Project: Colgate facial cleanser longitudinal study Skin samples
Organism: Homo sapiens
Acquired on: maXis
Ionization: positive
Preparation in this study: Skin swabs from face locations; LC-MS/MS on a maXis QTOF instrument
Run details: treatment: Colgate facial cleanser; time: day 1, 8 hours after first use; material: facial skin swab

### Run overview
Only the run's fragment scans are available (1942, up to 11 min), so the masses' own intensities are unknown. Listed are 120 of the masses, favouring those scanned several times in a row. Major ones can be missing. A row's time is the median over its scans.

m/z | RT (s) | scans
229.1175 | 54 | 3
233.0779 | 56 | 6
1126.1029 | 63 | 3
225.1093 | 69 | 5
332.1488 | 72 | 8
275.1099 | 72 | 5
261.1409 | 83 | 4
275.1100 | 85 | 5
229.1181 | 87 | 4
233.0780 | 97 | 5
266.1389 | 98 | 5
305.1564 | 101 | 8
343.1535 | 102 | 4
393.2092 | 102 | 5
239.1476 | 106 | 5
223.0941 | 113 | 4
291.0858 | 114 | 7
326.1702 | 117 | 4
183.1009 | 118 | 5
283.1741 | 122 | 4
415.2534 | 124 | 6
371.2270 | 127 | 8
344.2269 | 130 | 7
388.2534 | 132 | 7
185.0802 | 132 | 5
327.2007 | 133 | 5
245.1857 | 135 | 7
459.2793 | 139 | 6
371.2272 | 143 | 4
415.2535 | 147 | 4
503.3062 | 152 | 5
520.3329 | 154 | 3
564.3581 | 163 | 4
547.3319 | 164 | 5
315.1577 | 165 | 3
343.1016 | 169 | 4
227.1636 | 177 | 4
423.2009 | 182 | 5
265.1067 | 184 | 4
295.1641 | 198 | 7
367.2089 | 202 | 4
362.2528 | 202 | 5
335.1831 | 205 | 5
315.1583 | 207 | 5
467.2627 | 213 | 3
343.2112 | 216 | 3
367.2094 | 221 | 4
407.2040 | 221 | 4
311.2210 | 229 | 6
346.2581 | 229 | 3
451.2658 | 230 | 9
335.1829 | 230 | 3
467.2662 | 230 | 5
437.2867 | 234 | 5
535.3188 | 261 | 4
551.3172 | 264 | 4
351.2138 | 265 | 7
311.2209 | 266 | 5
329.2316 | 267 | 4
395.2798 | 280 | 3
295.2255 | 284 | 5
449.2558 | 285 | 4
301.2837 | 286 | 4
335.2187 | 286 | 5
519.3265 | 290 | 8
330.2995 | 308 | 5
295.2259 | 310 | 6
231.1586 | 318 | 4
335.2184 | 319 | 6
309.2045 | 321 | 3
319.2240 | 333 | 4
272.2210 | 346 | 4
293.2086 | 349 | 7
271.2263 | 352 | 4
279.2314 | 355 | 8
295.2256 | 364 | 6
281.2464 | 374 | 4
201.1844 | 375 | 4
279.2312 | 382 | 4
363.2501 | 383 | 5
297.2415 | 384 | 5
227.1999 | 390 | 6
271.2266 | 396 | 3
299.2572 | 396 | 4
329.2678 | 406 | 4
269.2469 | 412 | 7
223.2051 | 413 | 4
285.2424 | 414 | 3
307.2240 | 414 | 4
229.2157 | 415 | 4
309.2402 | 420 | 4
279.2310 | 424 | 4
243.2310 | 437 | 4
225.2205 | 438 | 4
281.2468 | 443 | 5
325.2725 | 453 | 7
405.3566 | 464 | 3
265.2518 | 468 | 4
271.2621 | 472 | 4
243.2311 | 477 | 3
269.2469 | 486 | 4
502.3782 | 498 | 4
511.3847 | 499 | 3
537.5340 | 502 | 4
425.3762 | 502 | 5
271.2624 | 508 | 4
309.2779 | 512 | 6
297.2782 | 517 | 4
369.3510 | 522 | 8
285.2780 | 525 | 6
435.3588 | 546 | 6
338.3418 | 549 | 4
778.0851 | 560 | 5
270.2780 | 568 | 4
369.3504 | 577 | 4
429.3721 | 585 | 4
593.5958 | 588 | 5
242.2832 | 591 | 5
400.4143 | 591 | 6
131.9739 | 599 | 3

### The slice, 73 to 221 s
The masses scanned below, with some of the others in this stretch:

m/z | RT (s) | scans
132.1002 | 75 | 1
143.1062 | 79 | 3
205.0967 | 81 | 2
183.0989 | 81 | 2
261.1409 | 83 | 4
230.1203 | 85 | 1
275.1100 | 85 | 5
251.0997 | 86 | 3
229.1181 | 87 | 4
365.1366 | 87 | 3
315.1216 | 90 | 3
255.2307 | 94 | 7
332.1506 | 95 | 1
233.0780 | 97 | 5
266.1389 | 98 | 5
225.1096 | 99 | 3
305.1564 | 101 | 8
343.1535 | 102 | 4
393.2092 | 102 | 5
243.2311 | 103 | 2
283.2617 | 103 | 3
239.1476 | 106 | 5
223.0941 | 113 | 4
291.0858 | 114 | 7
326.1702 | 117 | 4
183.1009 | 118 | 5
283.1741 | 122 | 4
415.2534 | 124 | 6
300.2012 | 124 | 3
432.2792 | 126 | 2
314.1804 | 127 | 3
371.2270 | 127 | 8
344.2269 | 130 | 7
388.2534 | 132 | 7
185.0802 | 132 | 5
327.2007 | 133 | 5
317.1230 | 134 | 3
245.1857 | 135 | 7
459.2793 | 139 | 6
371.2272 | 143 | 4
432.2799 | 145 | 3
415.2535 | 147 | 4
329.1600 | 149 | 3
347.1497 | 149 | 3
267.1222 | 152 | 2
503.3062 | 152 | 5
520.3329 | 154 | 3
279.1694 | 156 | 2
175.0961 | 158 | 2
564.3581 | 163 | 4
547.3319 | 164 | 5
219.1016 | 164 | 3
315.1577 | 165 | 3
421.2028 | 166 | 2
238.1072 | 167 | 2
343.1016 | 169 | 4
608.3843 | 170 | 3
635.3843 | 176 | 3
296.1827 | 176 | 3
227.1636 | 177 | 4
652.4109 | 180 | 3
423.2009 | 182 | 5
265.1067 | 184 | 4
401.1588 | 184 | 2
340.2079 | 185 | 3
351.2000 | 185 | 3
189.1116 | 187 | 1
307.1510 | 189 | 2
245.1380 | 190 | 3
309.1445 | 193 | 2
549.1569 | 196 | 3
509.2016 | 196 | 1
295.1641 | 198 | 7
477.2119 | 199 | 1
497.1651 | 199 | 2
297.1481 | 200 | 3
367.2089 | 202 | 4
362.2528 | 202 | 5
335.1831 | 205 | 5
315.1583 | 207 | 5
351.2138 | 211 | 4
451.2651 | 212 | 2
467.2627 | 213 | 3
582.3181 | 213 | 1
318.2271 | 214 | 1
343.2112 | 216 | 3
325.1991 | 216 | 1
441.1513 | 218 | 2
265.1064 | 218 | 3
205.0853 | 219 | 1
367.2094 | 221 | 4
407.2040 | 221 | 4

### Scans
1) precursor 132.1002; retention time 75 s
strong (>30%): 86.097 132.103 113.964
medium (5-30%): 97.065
Likely formula C6H13NO2 ([M+H]+, ion C6H14NO2+).
Possible structures for C6H13NO2 [M+H]+ (probability):
- Isoleucine, CCC(C)C(N)C(=O)O 0.13
- Leucine, CC(C)CC(N)C(=O)O 0.05
- other 0.82

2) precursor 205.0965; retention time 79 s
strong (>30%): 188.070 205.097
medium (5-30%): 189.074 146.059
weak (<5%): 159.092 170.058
Peaks explained: 188.070 C11H10NO2+, 159.092 C10H11N2+, 146.059 C9H8NO+. The ion is C11H13N2O2+. Class: Indoles and derivatives.

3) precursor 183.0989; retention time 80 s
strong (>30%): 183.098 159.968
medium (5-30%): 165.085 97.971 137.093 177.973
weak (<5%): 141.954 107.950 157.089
Tentative composition C6H11N6O+. A better scan would help confirm this.

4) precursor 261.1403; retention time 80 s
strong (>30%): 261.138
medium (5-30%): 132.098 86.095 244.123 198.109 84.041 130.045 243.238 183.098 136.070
Precursor loses C5H7NO3 to 132.098. Small ions: 86.095 C5H12N+. Often a marker: 86.095 (leucine or isoleucine immonium); isomers are possible. Formula: undetermined. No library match.

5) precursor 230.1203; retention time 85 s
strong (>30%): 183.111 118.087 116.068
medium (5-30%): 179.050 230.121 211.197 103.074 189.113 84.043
Tentative composition C10H17N2O4+. What was isolated is the M+1 isotope of that ion.

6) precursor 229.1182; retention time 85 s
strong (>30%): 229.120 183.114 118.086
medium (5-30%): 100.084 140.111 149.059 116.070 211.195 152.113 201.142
Precursor loses CH2O2 to 183.114. Fragments: 183.114 C9H15N2O2+, 118.086 C5H12NO2+. [M+H]+ of C10H16N2O4; a weak lead is Pyroglutamylvaline, CC(C)C(NC(=O)C1CCC(=O)N1)C(=O)O or something close to it.
Possible structures for C10H16N2O4 [M+H]+ (probability):
- Pyroglutamylvaline, CC(C)C(NC(=O)C1CCC(=O)N1)C(=O)O 0.43
- other 0.57

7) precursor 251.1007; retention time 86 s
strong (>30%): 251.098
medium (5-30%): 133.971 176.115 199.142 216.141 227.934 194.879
Elutes with scan 6, and the two masses fit one molecule, C10H16N2O4, as [M+H]+ there and [M+Na]+ here. That would make the ion C10H16N2NaO4+.

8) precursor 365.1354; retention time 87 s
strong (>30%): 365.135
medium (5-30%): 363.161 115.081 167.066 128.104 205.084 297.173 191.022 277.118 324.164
Tentative composition C20H22NaO5+. Another ion of the same compound would help confirm this.

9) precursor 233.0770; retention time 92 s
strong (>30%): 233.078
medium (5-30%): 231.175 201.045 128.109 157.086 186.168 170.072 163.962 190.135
Tentative composition C11H14NaO4+. A better scan would help confirm this.

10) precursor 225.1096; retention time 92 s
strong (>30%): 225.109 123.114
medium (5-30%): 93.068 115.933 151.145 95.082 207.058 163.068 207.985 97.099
Precursor loses C5H8O4 to 93.068. Likely formula C10H18O4 ([M+Na]+, ion C10H18NaO4+).

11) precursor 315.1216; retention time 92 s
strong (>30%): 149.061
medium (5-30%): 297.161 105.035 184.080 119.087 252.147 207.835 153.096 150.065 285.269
Tentative composition C18H19O5+. A better scan would help confirm this. Some main peaks are unassigned, so the spectrum may be mixed.

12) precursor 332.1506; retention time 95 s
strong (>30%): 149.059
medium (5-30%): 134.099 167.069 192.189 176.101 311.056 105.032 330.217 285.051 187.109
Tentative composition C18H22NO5+. A better scan would help confirm this.

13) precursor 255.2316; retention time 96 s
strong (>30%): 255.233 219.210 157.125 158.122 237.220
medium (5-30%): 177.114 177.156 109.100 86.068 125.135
Precursor loses H2O to 237.220, 2 H2O to 219.210. Tentatively the lipid FA 16:1 (C16H30O2, [M+H]+). Some main peaks are unassigned, so the spectrum may be mixed.

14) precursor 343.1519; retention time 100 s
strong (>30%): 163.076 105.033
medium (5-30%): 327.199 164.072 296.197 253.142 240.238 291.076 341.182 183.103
Assigned product ions: 163.076 C10H11O2+, 105.033 C7H5O+. Tentatively Di(propylene glycol) dibenzoate, CC(COCC(C)OC(=O)c1ccccc1)OC(=O)c1ccccc1 (C20H22O5, [M+H]+).

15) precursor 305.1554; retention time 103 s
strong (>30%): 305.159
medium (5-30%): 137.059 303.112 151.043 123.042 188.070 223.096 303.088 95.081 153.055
Tentative composition C12H26NaO7+. Another ion of the same compound would help confirm this.

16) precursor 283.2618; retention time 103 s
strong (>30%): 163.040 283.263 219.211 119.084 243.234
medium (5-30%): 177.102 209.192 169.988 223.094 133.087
Assigned ions: 219.211 C16H27+, 119.084 C9H11+. Tentative composition C18H35O2+. Some main peaks are unassigned, so the spectrum may be mixed.

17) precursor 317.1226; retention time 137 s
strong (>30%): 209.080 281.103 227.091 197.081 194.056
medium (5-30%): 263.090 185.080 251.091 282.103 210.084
The ion is C14H21O8+. May be an in-source fragment.

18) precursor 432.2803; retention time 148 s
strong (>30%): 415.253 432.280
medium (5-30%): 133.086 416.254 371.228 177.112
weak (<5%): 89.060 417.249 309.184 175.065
Precursor loses NH3 to 415.253. [M+NH4]+ of C18H38O10, probably Nonaethylene glycol, OCCOCCOCCOCCOCCOCCOCCOCCOCCO.
Possible structures for C18H38O10 [M+NH4]+ (probability):
- Nonaethylene glycol, OCCOCCOCCOCCOCCOCCOCCOCCOCCO 0.82
- other 0.18

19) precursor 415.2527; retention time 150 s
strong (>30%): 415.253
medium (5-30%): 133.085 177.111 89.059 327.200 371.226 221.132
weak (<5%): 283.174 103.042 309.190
Elutes with scan 18, and together they fit one molecule, C18H38O10, as [M+NH4]+ there and [M+H]+ here. [M+H]+ of C18H38O10. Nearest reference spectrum Nonaethylene glycol, OCCOCCOCCOCCOCCOCCOCCOCCOCCO; the fit is partial, so an isomer is as likely.

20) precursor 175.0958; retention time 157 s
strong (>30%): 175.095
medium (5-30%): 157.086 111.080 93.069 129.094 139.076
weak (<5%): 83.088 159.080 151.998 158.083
The ion is C8H15O4+. May be an in-source fragment.

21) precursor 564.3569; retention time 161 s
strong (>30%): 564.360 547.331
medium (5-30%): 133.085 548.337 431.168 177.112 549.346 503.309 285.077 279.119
Precursor loses NH3 to 547.331. [M+NH4]+ of C24H50O13, probably dodecaethylene glycol, OCCOCCOCCOCCOCCOCCOCCOCCOCCOCCOCCOCCO.
Possible structures for C24H50O13 [M+NH4]+ (probability):
- dodecaethylene glycol, OCCOCCOCCOCCOCCOCCOCCOCCOCCOCCOCCOCCO 0.83
- other 0.17

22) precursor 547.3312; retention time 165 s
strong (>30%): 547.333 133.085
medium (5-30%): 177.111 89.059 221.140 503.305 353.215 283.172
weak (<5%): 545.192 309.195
Appears at about the same time as scan 21, and the two masses fit one molecule, C24H50O13, as [M+NH4]+ there and [M+H]+ here. So this ion is probably C24H51O13+.

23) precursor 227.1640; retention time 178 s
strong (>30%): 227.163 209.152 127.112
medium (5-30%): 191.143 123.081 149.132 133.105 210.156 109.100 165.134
The ion is C13H23O3+.

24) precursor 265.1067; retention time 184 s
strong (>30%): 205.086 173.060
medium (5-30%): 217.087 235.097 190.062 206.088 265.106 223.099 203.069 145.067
The ion is C14H17O5+.

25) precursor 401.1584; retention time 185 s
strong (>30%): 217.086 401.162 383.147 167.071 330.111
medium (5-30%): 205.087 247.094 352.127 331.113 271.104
The ion is C22H25O7+.
Possible structures for C22H26O8 [M+H-H2O]+ (probability):
- syringaresinol, COc1cc(C2OCC3C(c4cc(OC)c(O)c(OC)c4)OCC23)cc(OC)c1O 0.25
- other 0.75

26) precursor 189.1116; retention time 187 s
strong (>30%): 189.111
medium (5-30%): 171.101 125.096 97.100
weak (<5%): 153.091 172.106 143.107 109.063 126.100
Losses: H2O (water) to 171.101, H4O2 (two waters) to 153.091, CH2O2 (formic acid (or H2O + CO)) to 143.107. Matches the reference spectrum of Azelaic acid. Formula C9H16O4, ion [M+H]+, structure O=C(O)CCCCCCCC(=O)O.

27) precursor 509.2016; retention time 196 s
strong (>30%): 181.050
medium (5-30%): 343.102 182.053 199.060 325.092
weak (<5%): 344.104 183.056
Likely formula C25H32O11 ([M+H]+, ion C25H33O11+).

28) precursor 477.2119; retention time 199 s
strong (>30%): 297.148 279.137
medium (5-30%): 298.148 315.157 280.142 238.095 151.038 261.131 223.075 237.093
Likely formula C25H32O9 ([M+H]+, ion C25H33O9+).

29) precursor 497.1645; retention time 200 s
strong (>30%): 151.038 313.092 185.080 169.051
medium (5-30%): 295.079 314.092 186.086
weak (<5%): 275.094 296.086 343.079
Likely formula C23H28O12 ([M+H]+, ion C23H29O12+).
Possible structures for C23H28O12 [M+H]+ (probability):
- COc1cc(C(=O)OCC2OC(Oc3cc(OC)c(OC)c(OC)c3)C(O)C(O)C2O)ccc1O 0.52
- other 0.48

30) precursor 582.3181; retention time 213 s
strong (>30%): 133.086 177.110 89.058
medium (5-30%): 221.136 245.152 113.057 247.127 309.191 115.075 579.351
Small ions: 89.058 C4H9O2+. Often a marker: 89.058 (polyethylene glycol unit); isomers are possible. Formula: undetermined. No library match.

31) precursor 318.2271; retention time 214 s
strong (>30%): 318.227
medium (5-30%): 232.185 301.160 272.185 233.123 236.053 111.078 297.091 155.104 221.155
Precursor loses C2H6O to 272.185. Tentative composition C16H32NO5+. A better scan would help confirm this. Some main peaks are unassigned, so the spectrum may be mixed.

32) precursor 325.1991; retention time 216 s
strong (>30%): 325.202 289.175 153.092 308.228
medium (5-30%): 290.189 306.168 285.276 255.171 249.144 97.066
Small ions: 97.066 C6H9O+. Formula: undetermined. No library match.

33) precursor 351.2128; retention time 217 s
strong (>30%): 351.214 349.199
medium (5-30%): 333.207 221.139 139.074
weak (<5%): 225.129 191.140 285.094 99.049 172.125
Tentative composition C20H31O5+. A better scan would help confirm this.

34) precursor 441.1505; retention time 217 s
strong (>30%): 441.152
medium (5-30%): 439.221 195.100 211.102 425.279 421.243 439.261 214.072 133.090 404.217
Tentative composition C22H26NaO8+. A better scan would help confirm this.

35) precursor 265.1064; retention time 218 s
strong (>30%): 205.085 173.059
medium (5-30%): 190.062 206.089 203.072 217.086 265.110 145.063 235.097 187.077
Precursor loses C2H4O2 to 205.085. The ion is C14H17O5+. A better scan would help confirm this.
Possible structures for C14H16O5 [M+H]+ (probability):
- COC(=O)C1=C(O)CCc2c1ccc(OC)c2OC 0.12
- 2-(3,4-dimethoxyphenyl)-4-methoxy-2,3-dihydropyran-6-one, COC1=CC(=O)OC(c2ccc(OC)c(OC)c2)C1 0.03
- other 0.85

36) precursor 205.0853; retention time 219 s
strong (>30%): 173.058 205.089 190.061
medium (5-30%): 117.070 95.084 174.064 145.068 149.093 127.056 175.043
Precursor loses CH4O to 173.058. Tentative formulas, best first: C12H13O3+ 0.94. Assuming C12H13O3+: fragments: 173.058 C11H9O2+, 117.070 C9H9+. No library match.

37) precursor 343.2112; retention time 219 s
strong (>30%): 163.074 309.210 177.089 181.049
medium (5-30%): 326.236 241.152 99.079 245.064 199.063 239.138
Formula: undetermined. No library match.

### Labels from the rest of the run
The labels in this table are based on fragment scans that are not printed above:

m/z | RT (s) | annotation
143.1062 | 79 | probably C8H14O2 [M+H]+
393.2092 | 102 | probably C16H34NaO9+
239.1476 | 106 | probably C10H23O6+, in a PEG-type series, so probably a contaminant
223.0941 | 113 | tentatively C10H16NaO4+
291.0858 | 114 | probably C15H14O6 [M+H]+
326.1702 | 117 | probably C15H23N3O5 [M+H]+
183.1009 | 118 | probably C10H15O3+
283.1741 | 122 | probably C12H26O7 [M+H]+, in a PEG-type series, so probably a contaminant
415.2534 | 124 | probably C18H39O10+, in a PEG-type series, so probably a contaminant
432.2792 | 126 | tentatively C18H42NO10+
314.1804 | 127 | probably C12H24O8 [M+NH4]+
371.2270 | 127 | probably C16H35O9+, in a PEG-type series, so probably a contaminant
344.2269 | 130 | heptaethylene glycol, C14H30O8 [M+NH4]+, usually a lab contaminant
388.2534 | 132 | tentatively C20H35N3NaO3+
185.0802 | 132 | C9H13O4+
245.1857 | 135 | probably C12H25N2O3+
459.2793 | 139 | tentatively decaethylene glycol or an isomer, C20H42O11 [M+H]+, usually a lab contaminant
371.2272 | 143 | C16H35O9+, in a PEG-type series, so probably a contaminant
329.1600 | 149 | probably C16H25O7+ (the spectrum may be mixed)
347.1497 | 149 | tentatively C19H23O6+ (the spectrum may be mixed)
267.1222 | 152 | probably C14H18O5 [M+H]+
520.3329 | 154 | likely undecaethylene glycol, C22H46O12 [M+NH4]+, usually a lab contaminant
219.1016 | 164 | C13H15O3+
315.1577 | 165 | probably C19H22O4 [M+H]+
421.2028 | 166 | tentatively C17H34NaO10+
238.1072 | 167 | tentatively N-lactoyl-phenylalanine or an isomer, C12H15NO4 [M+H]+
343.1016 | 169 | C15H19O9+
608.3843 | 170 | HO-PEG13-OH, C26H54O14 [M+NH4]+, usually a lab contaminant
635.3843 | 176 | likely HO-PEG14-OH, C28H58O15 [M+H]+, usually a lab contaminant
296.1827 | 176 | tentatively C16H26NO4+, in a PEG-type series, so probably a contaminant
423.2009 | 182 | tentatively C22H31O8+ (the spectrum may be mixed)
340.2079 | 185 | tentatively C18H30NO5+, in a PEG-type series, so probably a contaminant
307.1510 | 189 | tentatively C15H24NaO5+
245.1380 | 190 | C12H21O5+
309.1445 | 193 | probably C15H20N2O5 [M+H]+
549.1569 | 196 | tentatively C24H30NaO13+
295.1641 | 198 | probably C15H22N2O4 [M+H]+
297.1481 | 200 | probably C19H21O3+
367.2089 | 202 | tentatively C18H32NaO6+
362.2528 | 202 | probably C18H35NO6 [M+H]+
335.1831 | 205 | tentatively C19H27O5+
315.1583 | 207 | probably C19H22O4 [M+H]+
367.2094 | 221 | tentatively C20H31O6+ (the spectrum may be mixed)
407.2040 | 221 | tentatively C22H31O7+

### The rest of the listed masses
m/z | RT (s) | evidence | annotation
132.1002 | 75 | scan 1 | probably C6H13NO2 [M+H]+
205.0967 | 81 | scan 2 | C11H13N2O2+
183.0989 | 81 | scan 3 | tentatively C6H11N6O+
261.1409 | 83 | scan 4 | unassigned
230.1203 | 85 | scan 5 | perhaps an isotope peak of C10H17N2O4+
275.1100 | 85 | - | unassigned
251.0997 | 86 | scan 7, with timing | probably [M+Na]+ of the molecule that gives 229.1181 (tentatively Pyroglutamylvaline or an isomer)
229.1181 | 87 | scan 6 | tentatively Pyroglutamylvaline or an isomer, C10H16N2O4 [M+H]+
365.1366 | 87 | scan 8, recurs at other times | tentatively C20H22NaO5+ (perhaps background, or a peak's tail)
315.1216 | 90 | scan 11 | tentatively C18H19O5+ (the spectrum may be mixed)
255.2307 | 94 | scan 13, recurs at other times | tentatively FA 16:1, C16H30O2 [M+H]+ (the spectrum may be mixed) (perhaps background, or a peak's tail)
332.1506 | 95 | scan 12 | tentatively C18H22NO5+
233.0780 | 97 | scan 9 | tentatively C11H14NaO4+
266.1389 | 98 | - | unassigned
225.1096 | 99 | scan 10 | probably C10H18O4 [M+Na]+
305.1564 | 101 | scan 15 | tentatively C12H26NaO7+
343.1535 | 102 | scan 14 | tentatively Di(propylene glycol) dibenzoate, C20H22O5 [M+H]+, usually a lab contaminant
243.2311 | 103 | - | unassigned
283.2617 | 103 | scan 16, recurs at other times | tentatively C18H35O2+ (the spectrum may be mixed) (perhaps background, or a peak's tail)
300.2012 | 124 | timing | probably [M+NH4]+ of the molecule that gives 283.1741 (C12H26O7), in a PEG-type series, so probably a contaminant
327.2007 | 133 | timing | probably [M+H]+ of the molecule that gives 344.2269 (heptaethylene glycol), usually a lab contaminant
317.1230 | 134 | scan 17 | C14H21O8+
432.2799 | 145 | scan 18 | likely Nonaethylene glycol, C18H38O10 [M+NH4]+, usually a lab contaminant
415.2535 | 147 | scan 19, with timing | probably [M+H]+ of the molecule that gives 432.2799 (likely Nonaethylene glycol), usually a lab contaminant
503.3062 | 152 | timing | probably [M+H]+ of the molecule that gives 520.3329 (likely undecaethylene glycol), usually a lab contaminant
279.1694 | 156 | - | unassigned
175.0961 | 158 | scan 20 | C8H15O4+
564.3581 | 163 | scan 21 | likely dodecaethylene glycol, C24H50O13 [M+NH4]+, usually a lab contaminant
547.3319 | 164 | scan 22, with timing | probably [M+H]+ of the molecule that gives 564.3581 (likely dodecaethylene glycol), usually a lab contaminant
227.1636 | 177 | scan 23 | C13H23O3+
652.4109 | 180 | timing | probably [M+NH4]+ of the molecule that gives 635.3843 (likely HO-PEG14-OH), usually a lab contaminant
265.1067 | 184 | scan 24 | C14H17O5+
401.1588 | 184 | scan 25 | C22H25O7+
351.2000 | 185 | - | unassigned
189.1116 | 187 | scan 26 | putatively Azelaic acid, C9H16O4 [M+H]+
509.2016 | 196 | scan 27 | probably C25H32O11 [M+H]+
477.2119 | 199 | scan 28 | probably C25H32O9 [M+H]+
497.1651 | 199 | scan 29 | probably C23H28O12 [M+H]+
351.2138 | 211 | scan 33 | tentatively C20H31O5+
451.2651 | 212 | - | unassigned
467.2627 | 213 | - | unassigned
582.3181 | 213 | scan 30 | unassigned
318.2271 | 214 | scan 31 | tentatively C16H32NO5+ (the spectrum may be mixed)
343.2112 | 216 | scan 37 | unassigned
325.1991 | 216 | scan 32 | unassigned
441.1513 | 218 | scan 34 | tentatively C22H26NaO8+
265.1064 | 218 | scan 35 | probably C14H17O5+
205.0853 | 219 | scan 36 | unassigned

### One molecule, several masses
- At 87 s, 2 masses probably come from one molecule, tentatively Pyroglutamylvaline or an isomer (C10H16N2O4): 229.1181 [M+H]+ and 251.0997 [M+Na]+.
- At 122 s, 2 masses probably come from one molecule, C12H26O7, in a PEG-type series, so probably a contaminant: 283.1741 [M+H]+ and 300.2012 [M+NH4]+.
- At 130 s, 2 masses probably come from one molecule, heptaethylene glycol (C14H30O8), usually a lab contaminant: 344.2269 [M+NH4]+ and 327.2007 [M+H]+.
- At 145 s, 2 masses probably come from one molecule, likely Nonaethylene glycol (C18H38O10), usually a lab contaminant: 432.2799 [M+NH4]+ and 415.2535 [M+H]+.
- At 154 s, 2 masses probably come from one molecule, likely undecaethylene glycol (C22H46O12), usually a lab contaminant: 520.3329 [M+NH4]+ and 503.3062 [M+H]+.
- At 163 s, 2 masses probably come from one molecule, likely dodecaethylene glycol (C24H50O13), usually a lab contaminant: 564.3581 [M+NH4]+ and 547.3319 [M+H]+.
- At 176 s, 2 masses probably come from one molecule, likely HO-PEG14-OH (C28H58O15), usually a lab contaminant: 635.3843 [M+H]+ and 652.4109 [M+NH4]+.